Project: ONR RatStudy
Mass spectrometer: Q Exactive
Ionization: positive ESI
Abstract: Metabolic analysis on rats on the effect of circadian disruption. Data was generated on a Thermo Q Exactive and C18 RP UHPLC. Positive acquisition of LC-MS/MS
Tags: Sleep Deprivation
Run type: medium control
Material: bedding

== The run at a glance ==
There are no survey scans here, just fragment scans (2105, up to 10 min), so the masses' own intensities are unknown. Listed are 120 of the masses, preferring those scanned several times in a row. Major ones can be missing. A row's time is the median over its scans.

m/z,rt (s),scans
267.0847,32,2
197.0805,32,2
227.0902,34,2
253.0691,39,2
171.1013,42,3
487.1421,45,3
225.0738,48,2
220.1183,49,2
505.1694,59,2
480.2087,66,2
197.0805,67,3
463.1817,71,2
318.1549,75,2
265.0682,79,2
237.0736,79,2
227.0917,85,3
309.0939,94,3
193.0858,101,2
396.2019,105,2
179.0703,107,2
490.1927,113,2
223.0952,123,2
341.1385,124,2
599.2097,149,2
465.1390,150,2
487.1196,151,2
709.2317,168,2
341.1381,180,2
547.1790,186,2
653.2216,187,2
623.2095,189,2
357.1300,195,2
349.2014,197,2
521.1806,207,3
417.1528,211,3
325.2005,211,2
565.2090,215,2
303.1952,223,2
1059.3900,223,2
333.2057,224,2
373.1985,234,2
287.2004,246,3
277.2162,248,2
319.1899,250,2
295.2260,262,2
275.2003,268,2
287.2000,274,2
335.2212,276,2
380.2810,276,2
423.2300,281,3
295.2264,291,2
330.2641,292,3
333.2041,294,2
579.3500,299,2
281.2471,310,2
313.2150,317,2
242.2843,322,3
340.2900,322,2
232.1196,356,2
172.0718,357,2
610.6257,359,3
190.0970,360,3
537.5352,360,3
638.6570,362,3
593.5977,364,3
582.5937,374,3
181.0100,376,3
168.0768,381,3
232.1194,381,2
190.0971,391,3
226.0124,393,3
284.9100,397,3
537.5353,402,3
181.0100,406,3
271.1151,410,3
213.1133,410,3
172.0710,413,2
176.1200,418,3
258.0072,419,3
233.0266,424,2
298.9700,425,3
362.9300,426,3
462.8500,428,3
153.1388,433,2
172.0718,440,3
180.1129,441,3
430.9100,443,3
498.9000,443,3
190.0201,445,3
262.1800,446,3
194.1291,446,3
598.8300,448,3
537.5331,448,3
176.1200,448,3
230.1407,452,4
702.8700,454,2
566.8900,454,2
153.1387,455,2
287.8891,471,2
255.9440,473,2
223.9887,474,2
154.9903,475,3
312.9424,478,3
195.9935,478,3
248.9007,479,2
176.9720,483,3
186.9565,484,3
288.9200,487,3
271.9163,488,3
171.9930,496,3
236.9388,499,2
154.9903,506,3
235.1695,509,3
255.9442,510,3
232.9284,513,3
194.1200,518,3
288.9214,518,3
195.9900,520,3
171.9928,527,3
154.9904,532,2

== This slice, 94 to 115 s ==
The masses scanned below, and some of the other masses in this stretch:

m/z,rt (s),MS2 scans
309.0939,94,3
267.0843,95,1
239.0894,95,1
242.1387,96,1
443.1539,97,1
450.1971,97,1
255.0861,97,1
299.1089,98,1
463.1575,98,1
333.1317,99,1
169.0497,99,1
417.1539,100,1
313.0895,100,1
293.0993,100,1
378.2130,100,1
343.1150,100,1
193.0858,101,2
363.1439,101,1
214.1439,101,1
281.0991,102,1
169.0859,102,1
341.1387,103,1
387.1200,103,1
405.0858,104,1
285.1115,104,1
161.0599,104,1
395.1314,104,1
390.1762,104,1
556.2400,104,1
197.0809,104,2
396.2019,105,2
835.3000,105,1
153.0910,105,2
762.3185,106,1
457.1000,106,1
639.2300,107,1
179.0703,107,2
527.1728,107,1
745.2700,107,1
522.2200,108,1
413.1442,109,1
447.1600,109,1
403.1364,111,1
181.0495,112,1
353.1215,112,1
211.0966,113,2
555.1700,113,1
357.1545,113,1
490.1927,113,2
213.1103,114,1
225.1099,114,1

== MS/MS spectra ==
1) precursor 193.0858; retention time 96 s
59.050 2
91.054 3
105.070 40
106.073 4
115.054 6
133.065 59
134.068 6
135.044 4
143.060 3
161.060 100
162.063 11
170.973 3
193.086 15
Composition C11H13O3+; not identified further. Possibly formed in the source. Confidence 1.00.
Peak formulas, by exact mass:
  193.086: C11H13O3+ precursor
  161.060: C10H9O2+ (loss of CH4O)
  135.044: C8H7O2+ (loss of C3H6O)
  133.065: C9H9O+ (loss of C2H4O2)
  115.054: C9H7+ (loss of C2H6O3)
  105.070: C8H9+ (loss of C3H4O3)

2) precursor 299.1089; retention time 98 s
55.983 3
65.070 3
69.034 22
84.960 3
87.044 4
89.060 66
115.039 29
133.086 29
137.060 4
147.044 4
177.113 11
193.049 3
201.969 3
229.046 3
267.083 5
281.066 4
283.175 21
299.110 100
Fragments with one fitting formula: 115.039 C5H7O3+, 89.060 C4H9O2+, 87.044 C4H7O2+, 69.034 C4H5O+. Often a marker: 89.060 (polyethylene glycol unit); isomers are possible. Ranked ion formulas (unconfirmed): C9H19N2O9+ 0.27; C12H20NaO7+ 0.19.

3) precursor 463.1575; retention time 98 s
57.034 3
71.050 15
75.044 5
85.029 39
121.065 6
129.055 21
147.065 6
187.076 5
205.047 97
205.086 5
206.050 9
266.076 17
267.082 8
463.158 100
Ion C21H28NaO10+, likely [M+Na]+ of C21H28O10; structure open. Confidence 0.93.
Peak formulas, by exact mass:
  463.158: C21H28NaO10+ precursor
  266.076: C11H15NaO6+•
  205.086: C12H13O3+
  205.047: C9H10NaO4+
  187.076: C12H11O2+
  147.065: C6H11O4+
  129.055: C6H9O3+
  121.065: C8H9O+
  85.029: C4H5O2+
  75.044: C3H7O2+
  71.050: C4H7O+
Chance of each structure for C21H28O10 [M+Na]+:
  COc1cc(C(O)C(CO)Oc2c(OC)cc(C(O)C(O)CO)cc2OC)ccc1O, p=35%
  none of these, p=65%

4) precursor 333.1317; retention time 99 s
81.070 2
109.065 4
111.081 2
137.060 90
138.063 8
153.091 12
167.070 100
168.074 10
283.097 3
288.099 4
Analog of Epiafzelechin Trimethyl Ether (COc1ccc(C2Oc3cc(OC)cc(OC)c3CC2O)cc1); mass difference +15.9949, +O. 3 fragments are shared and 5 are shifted. Likely C18H20O6, observed as [M+H]+. The formula is firmer than the structure.
Peak formulas, by exact mass:
  167.070: C9H11O3+
  137.060: C8H9O2+
  109.065: C7H9O+

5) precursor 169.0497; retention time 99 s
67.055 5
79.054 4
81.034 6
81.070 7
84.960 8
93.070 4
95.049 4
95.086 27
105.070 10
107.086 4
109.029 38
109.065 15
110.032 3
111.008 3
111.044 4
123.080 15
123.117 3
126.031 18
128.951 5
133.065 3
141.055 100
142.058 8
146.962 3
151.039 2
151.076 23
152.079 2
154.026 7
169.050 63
Ion C8H9O4+, likely [M+H]+ of C8H8O4; structure open. Confidence 0.89.
Peak formulas, by exact mass:
  169.050: C8H9O4+ precursor
  141.055: C7H9O3+ (loss of CO)
  126.031: C6H6O3+•
  109.029: C6H5O2+ (loss of C2H4O2)
  95.049: C6H7O+ (loss of C2H2O3)
  81.070: C6H9+ (loss of C2O4)
  81.034: C5H5O+ (loss of C3H4O3)
  67.055: C5H7+
Chance of each structure for C8H8O4 [M+H]+:
  (2-hydroxy-4-methoxyphenyl) formate, COc1ccc(OC=O)c(O)c1, p=12%
  (4-methoxy-6-oxocyclohexa-1,3-dien-1-yl) formate, COC1=CC=C(OC=O)C(=O)C1, p=9%
  2-hydroxy-5-methoxy-3-methylcyclohexa-2,5-diene-1,4-dione, COC1=CC(=O)C(O)=C(C)C1=O, p=8%
  2,6-Dimethoxyquinone, COC1=CC(=O)C=C(OC)C1=O, p=5%
  none of these, p=66%

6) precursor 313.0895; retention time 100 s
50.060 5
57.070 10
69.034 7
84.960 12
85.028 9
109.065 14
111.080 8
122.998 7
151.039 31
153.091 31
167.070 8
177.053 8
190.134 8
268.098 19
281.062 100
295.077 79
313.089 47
Fragments with one fitting formula: 85.028 C4H5O2+, 69.034 C4H5O+, 57.070 C4H9+.

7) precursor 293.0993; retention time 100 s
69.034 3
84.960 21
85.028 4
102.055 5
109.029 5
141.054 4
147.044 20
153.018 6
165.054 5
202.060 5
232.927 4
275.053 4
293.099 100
Ion formula probably C13H18NaO6+. Confidence 0.54.
Peak formulas, by exact mass:
  293.099: C13H18NaO6+ precursor
  202.060: C10H11NaO3+•
  165.054: C9H9O3+
  153.018: C7H5O4+
  147.044: C9H7O2+
  141.054: C7H9O3+
  109.029: C6H5O2+
  85.028: C4H5O2+
  69.034: C4H5O+

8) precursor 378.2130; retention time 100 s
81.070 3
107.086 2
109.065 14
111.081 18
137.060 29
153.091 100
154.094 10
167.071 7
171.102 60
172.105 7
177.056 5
Ranked ion formulas (unconfirmed): C17H32NO8+ 0.55. The first would be C17H28O8 as [M+NH4]+. Under C17H32NO8+: peaks explained: 177.056 C10H9O3+, 171.102 C9H15O3+, 167.071 C9H11O3+, 153.091 C9H13O2+, 137.060 C8H9O2+, 111.081 C7H11O+, 109.065 C7H9O+.

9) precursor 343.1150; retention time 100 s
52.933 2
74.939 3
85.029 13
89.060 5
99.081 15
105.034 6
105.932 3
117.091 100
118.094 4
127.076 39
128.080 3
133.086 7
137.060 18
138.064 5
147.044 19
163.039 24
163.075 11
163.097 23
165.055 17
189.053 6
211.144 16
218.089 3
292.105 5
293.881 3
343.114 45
Ion formula probably C17H20NaO6+. Another ion of the same compound would help confirm this. Confidence 0.71.
Peak formulas, by exact mass:
  343.114: C17H20NaO6+ precursor
  189.053: C9H10NaO3+
  165.055: C9H9O3+
  163.097: C7H15O4+
  163.075: C10H11O2+
  163.039: C9H7O3+
  147.044: C9H7O2+
  137.060: C8H9O2+
  133.086: C6H13O3+
  127.076: C7H11O2+
  117.091: C6H13O2+
  105.034: C7H5O+
  99.081: C6H11O+
  89.060: C4H9O2+
  85.029: C4H5O2+

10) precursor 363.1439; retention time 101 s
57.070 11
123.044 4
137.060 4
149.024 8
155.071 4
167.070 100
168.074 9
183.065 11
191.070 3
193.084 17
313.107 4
Ion C19H23O7+, likely [M+H]+ of C19H22O7; structure open. Confidence 0.97.
Peak formulas, by exact mass:
  313.107: C18H17O5+
  183.065: C9H11O4+
  167.070: C9H11O3+
  155.071: C8H11O3+
  149.024: C8H5O3+
  137.060: C8H9O2+
  123.044: C7H7O2+
  57.070: C4H9+
Chance of each structure for C19H22O7 [M+H]+:
  COc1ccc(C2COc3c(cc(O)c(OC)c3OC)C2)c(O)c1OC, p=7%
  COc1cc2c(cc1OC)C(O)C(c1ccc(OC)c(OC)c1O)CO2 (in silico), p=4%
  COc1cc(OC)c2c(c1)OC(c1cc(OC)c(O)c(OC)c1)CC2O (in silico), p=3%
  none of these, p=86%

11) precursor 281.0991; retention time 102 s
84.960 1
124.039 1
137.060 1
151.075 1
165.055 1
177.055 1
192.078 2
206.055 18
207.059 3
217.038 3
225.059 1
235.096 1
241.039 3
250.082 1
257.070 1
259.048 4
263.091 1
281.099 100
Ion C12H18NaO6+, likely [M+Na]+ of C12H18O6; structure open. Confidence 0.98.
Peak formulas, by exact mass:
  281.099: C12H18NaO6+ precursor
  263.091: C12H16NaO5+ (loss of H2O)
  206.055: C9H11NaO4+•
  165.055: C9H9O3+
  151.075: C9H11O2+
  137.060: C8H9O2+

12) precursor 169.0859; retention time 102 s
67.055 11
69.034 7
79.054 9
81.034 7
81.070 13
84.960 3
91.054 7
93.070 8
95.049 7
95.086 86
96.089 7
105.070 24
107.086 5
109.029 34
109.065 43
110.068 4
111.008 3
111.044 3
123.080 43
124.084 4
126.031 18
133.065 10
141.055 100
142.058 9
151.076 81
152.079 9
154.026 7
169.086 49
Composition C9H13O3+; not identified further. Confidence 1.00.
Peak formulas, by exact mass:
  169.086: C9H13O3+ precursor
  151.076: C9H11O2+ (loss of H2O)
  141.055: C7H9O3+ (loss of C2H4)
  133.065: C9H9O+ (loss of 2 H2O)
  126.031: C6H6O3+•
  123.080: C8H11O+ (loss of CH2O2)
  109.065: C7H9O+ (loss of C2H4O2)
  109.029: C6H5O2+ (loss of C3H8O)
  107.086: C8H11+ (loss of CH2O3)
  105.070: C8H9+ (loss of CH2O2 + H2O)
  95.086: C7H11+ (loss of C2H2O3)
  95.049: C6H7O+ (loss of C3H6O2)
  93.070: C7H9+ (loss of C2H4O3)
  91.054: C7H7+ (loss of C2H6O3)
  81.070: C6H9+ (loss of C3H4O3)
  81.034: C5H5O+ (loss of C4H8O2)
  79.054: C6H7+ (loss of C3H6O3)
  69.034: C4H5O+
  67.055: C5H7+

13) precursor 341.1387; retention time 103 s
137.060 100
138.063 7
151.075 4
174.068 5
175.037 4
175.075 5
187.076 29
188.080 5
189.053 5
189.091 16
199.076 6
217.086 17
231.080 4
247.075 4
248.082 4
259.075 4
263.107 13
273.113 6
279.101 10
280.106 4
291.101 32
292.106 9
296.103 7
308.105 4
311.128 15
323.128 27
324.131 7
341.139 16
Composition C20H21O5+; not identified further. Confidence 1.00.
Peak formulas, by exact mass:
  341.139: C20H21O5+ precursor
  323.128: C20H19O4+ (loss of H2O)
  311.128: C19H19O4+ (loss of CH2O)
  291.101: C19H15O3+
  279.101: C18H15O3+ (loss of C2H6O2)
  273.113: C16H17O4+ (loss of C4H4O)
  263.107: C18H15O2+ (loss of C2H6O3)
  231.080: C17H11O+
  217.086: C13H13O3+
  199.076: C13H11O2+
  189.091: C12H13O2+
  187.076: C12H11O2+
  175.075: C11H11O2+
  137.060: C8H9O2+

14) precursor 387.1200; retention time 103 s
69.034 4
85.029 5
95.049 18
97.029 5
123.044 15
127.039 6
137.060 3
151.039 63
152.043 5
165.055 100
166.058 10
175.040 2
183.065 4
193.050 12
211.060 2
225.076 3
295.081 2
Fragments with one fitting formula: 85.029 C4H5O2+. Ranked ion formulas (unconfirmed): C19H19N2O7+ 0.17.

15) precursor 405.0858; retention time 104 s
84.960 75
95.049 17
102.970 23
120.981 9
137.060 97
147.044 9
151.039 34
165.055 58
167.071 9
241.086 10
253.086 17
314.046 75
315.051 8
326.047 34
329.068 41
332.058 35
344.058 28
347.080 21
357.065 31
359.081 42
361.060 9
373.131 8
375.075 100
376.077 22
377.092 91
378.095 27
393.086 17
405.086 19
Likely metal adduct ion. Confidence 0.55.

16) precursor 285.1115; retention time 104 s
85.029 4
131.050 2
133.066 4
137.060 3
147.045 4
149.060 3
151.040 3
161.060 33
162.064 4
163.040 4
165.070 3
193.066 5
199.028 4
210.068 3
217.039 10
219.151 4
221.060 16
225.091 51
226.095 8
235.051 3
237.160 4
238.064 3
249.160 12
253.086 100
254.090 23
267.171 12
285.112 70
[M+H-H2O]+ of C17H18O5; best candidate, uncertain: guaiacyl chalcone, COc1cc(C=CC(O)c2ccc(O)c(OC)c2)ccc1O. Confidence 0.51.
Peak formulas, by exact mass:
  285.112: C17H17O4+ precursor
  253.086: C16H13O3+ (loss of CH4O)
  225.091: C15H13O2+ (loss of C2H4O2)
  221.060: C15H9O2+
  193.066: C14H9O+ (loss of C3H8O3)
  161.060: C10H9O2+
  85.029: C4H5O2+
Chance of each structure:
  guaiacyl chalcone, COc1cc(C=CC(O)c2ccc(O)c(OC)c2)ccc1O as [M+H-H2O]+, p=51%
  COc1cc(C=C=Cc2ccc(O)c(OC)c2)ccc1O as [M+H]+, p=4%
  none of these, p=45%

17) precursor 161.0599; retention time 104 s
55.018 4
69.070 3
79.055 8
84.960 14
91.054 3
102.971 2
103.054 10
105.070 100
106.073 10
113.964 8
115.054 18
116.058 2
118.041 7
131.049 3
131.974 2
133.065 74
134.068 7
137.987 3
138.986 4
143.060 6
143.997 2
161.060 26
Composition C10H9O2+; not identified further. Confidence 1.00.
Peak formulas, by exact mass:
  161.060: C10H9O2+ precursor
  133.065: C9H9O+ (loss of CO)
  115.054: C9H7+ (loss of CH2O2)
  105.070: C8H9+ (loss of C2O2)
  103.054: C8H7+ (loss of C2H2O2)
  79.055: C6H7+ (loss of C4H2O2)
  55.018: C3H3O+

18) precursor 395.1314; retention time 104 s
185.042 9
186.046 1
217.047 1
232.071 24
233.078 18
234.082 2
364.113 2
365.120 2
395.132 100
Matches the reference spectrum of Syringin. Formula C17H24O9, ion [M+Na]+, structure COc1cc(C=CCO)cc(OC)c1OC1OC(CO)C(O)C(O)C1O. No standard was run, so an isomer is possible.
Peak formulas, by exact mass:
  395.132: C17H24NaO9+ precursor
  365.120: C16H22NaO8+ (loss of CH2O)
  233.078: C11H14NaO4+
  232.071: C11H13NaO4+•
  217.047: C10H10NaO4+
  185.042: C6H10NaO5+

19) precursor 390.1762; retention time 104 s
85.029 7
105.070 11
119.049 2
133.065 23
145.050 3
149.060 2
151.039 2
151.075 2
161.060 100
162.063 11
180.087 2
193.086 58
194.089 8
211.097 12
Elutes with scan 18, and together they fit one molecule, C17H24O9, as [M+Na]+ there and [M+NH4]+ here. C17H24O9, seen as [M+NH4]+. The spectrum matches Syringin, COc1cc(C=CCO)cc(OC)c1OC1OC(CO)C(O)C(O)C1O (MSI level 2). No standard was run, so an isomer is possible.
Peak formulas, by exact mass:
  211.097: C11H15O4+
  193.086: C11H13O3+
  161.060: C10H9O2+
  151.075: C9H11O2+
  149.060: C9H9O2+
  145.050: C6H9O4+
  133.065: C9H9O+
  119.049: C8H7O+
  105.070: C8H9+
  85.029: C4H5O2+

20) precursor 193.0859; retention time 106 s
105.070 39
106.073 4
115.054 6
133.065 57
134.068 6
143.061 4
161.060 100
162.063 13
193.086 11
Composition C11H13O3+; not identified further. Confidence 1.00.
Peak formulas, by exact mass:
  193.086: C11H13O3+ precursor
  161.060: C10H9O2+ (loss of CH4O)
  133.065: C9H9O+ (loss of C2H4O2)
  115.054: C9H7+ (loss of C2H6O3)
  105.070: C8H9+ (loss of C3H4O3)

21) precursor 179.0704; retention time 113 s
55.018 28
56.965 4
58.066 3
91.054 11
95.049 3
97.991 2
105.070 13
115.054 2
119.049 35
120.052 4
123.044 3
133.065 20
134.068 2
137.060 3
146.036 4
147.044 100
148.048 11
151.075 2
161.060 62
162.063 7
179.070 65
Coniferyl aldehyde, C10H10O3, [M+H]+, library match (level 2). SMILES C(=CC=O)c1ccc(O)c(OC)c1.
Peak formulas, by exact mass:
  179.070: C10H11O3+ precursor
  161.060: C10H9O2+ (loss of H2O)
  151.075: C9H11O2+ (loss of CO)
  147.044: C9H7O2+ coumaroyl acylium
  137.060: C8H9O2+ (loss of C2H2O)
  133.065: C9H9O+ (loss of CH2O2)
  123.044: C7H7O2+ (loss of C3H4O)
  119.049: C8H7O+ (loss of C2H4O2)
  115.054: C9H7+ (loss of CH2O2 + H2O)
  105.070: C8H9+ (loss of C2H2O3)
  95.049: C6H7O+ (loss of C4H4O2)
  91.054: C7H7+ benzyl/tropylium
  55.018: C3H3O+

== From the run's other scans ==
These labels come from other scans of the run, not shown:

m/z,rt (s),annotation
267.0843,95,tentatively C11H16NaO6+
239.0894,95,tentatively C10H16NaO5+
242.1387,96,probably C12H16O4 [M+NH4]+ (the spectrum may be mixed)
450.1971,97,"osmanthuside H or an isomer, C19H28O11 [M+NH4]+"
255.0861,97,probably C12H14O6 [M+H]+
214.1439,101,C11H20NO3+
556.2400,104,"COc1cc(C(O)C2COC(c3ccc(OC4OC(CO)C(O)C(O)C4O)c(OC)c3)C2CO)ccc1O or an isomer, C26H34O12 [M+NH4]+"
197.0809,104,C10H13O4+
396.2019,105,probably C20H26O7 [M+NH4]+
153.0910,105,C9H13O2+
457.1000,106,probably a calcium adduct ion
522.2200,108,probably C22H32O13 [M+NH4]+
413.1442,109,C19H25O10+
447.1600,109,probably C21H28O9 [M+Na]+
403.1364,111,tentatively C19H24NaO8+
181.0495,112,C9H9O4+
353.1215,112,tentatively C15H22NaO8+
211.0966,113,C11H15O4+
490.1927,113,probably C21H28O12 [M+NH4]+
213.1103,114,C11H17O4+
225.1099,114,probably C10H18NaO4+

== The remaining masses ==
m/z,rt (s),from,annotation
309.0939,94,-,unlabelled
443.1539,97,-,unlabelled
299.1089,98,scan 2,unlabelled
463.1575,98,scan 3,probably C21H28O10 [M+Na]+
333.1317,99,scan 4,probably C18H20O6 [M+H]+
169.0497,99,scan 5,probably C8H8O4 [M+H]+
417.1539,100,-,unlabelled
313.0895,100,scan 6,unlabelled
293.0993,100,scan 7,tentatively C13H18NaO6+
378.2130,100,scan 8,unlabelled
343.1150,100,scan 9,tentatively C17H20NaO6+
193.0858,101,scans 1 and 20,C11H13O3+
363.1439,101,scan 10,probably C19H22O7 [M+H]+
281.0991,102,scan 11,probably C12H18O6 [M+Na]+
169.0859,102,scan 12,C9H13O3+
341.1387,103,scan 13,C20H21O5+
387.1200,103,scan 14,unlabelled
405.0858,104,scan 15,probably a metal adduct ion
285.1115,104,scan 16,"tentatively guaiacyl chalcone, C17H18O5 [M+H-H2O]+"
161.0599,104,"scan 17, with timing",probably [M+H-H2O]+ of the molecule that gives 179.0703 (putatively Coniferyl aldehyde)
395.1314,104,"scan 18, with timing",probably [M+Na]+ of the molecule that gives 390.1762 (putatively Syringin or an isomer)
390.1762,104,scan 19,"putatively Syringin or an isomer, C17H24O9 [M+NH4]+"
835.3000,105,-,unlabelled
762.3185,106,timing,probably [2M+NH4]+ of the molecule that gives 390.1762 (putatively Syringin or an isomer)
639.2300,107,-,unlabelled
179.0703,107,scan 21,"putatively Coniferyl aldehyde, C10H10O3 [M+H]+"
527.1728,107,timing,probably [M+Na]+ of the molecule that gives 522.2200 (C22H32O13)
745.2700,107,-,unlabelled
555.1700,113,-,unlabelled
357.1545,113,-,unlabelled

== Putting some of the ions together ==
- At 104 s, 3 masses probably come from one molecule, putatively Syringin or an isomer (C17H24O9): 390.1762 [M+NH4]+, 395.1314 [M+Na]+ and 762.3185 [2M+NH4]+.
- At 107 s, 2 masses probably come from one molecule, putatively Coniferyl aldehyde (C10H10O3): 179.0703 [M+H]+ and 161.0599 [M+H-H2O]+.
- At 108 s, 2 masses probably come from one molecule, C22H32O13: 522.2200 [M+NH4]+ and 527.1728 [M+Na]+.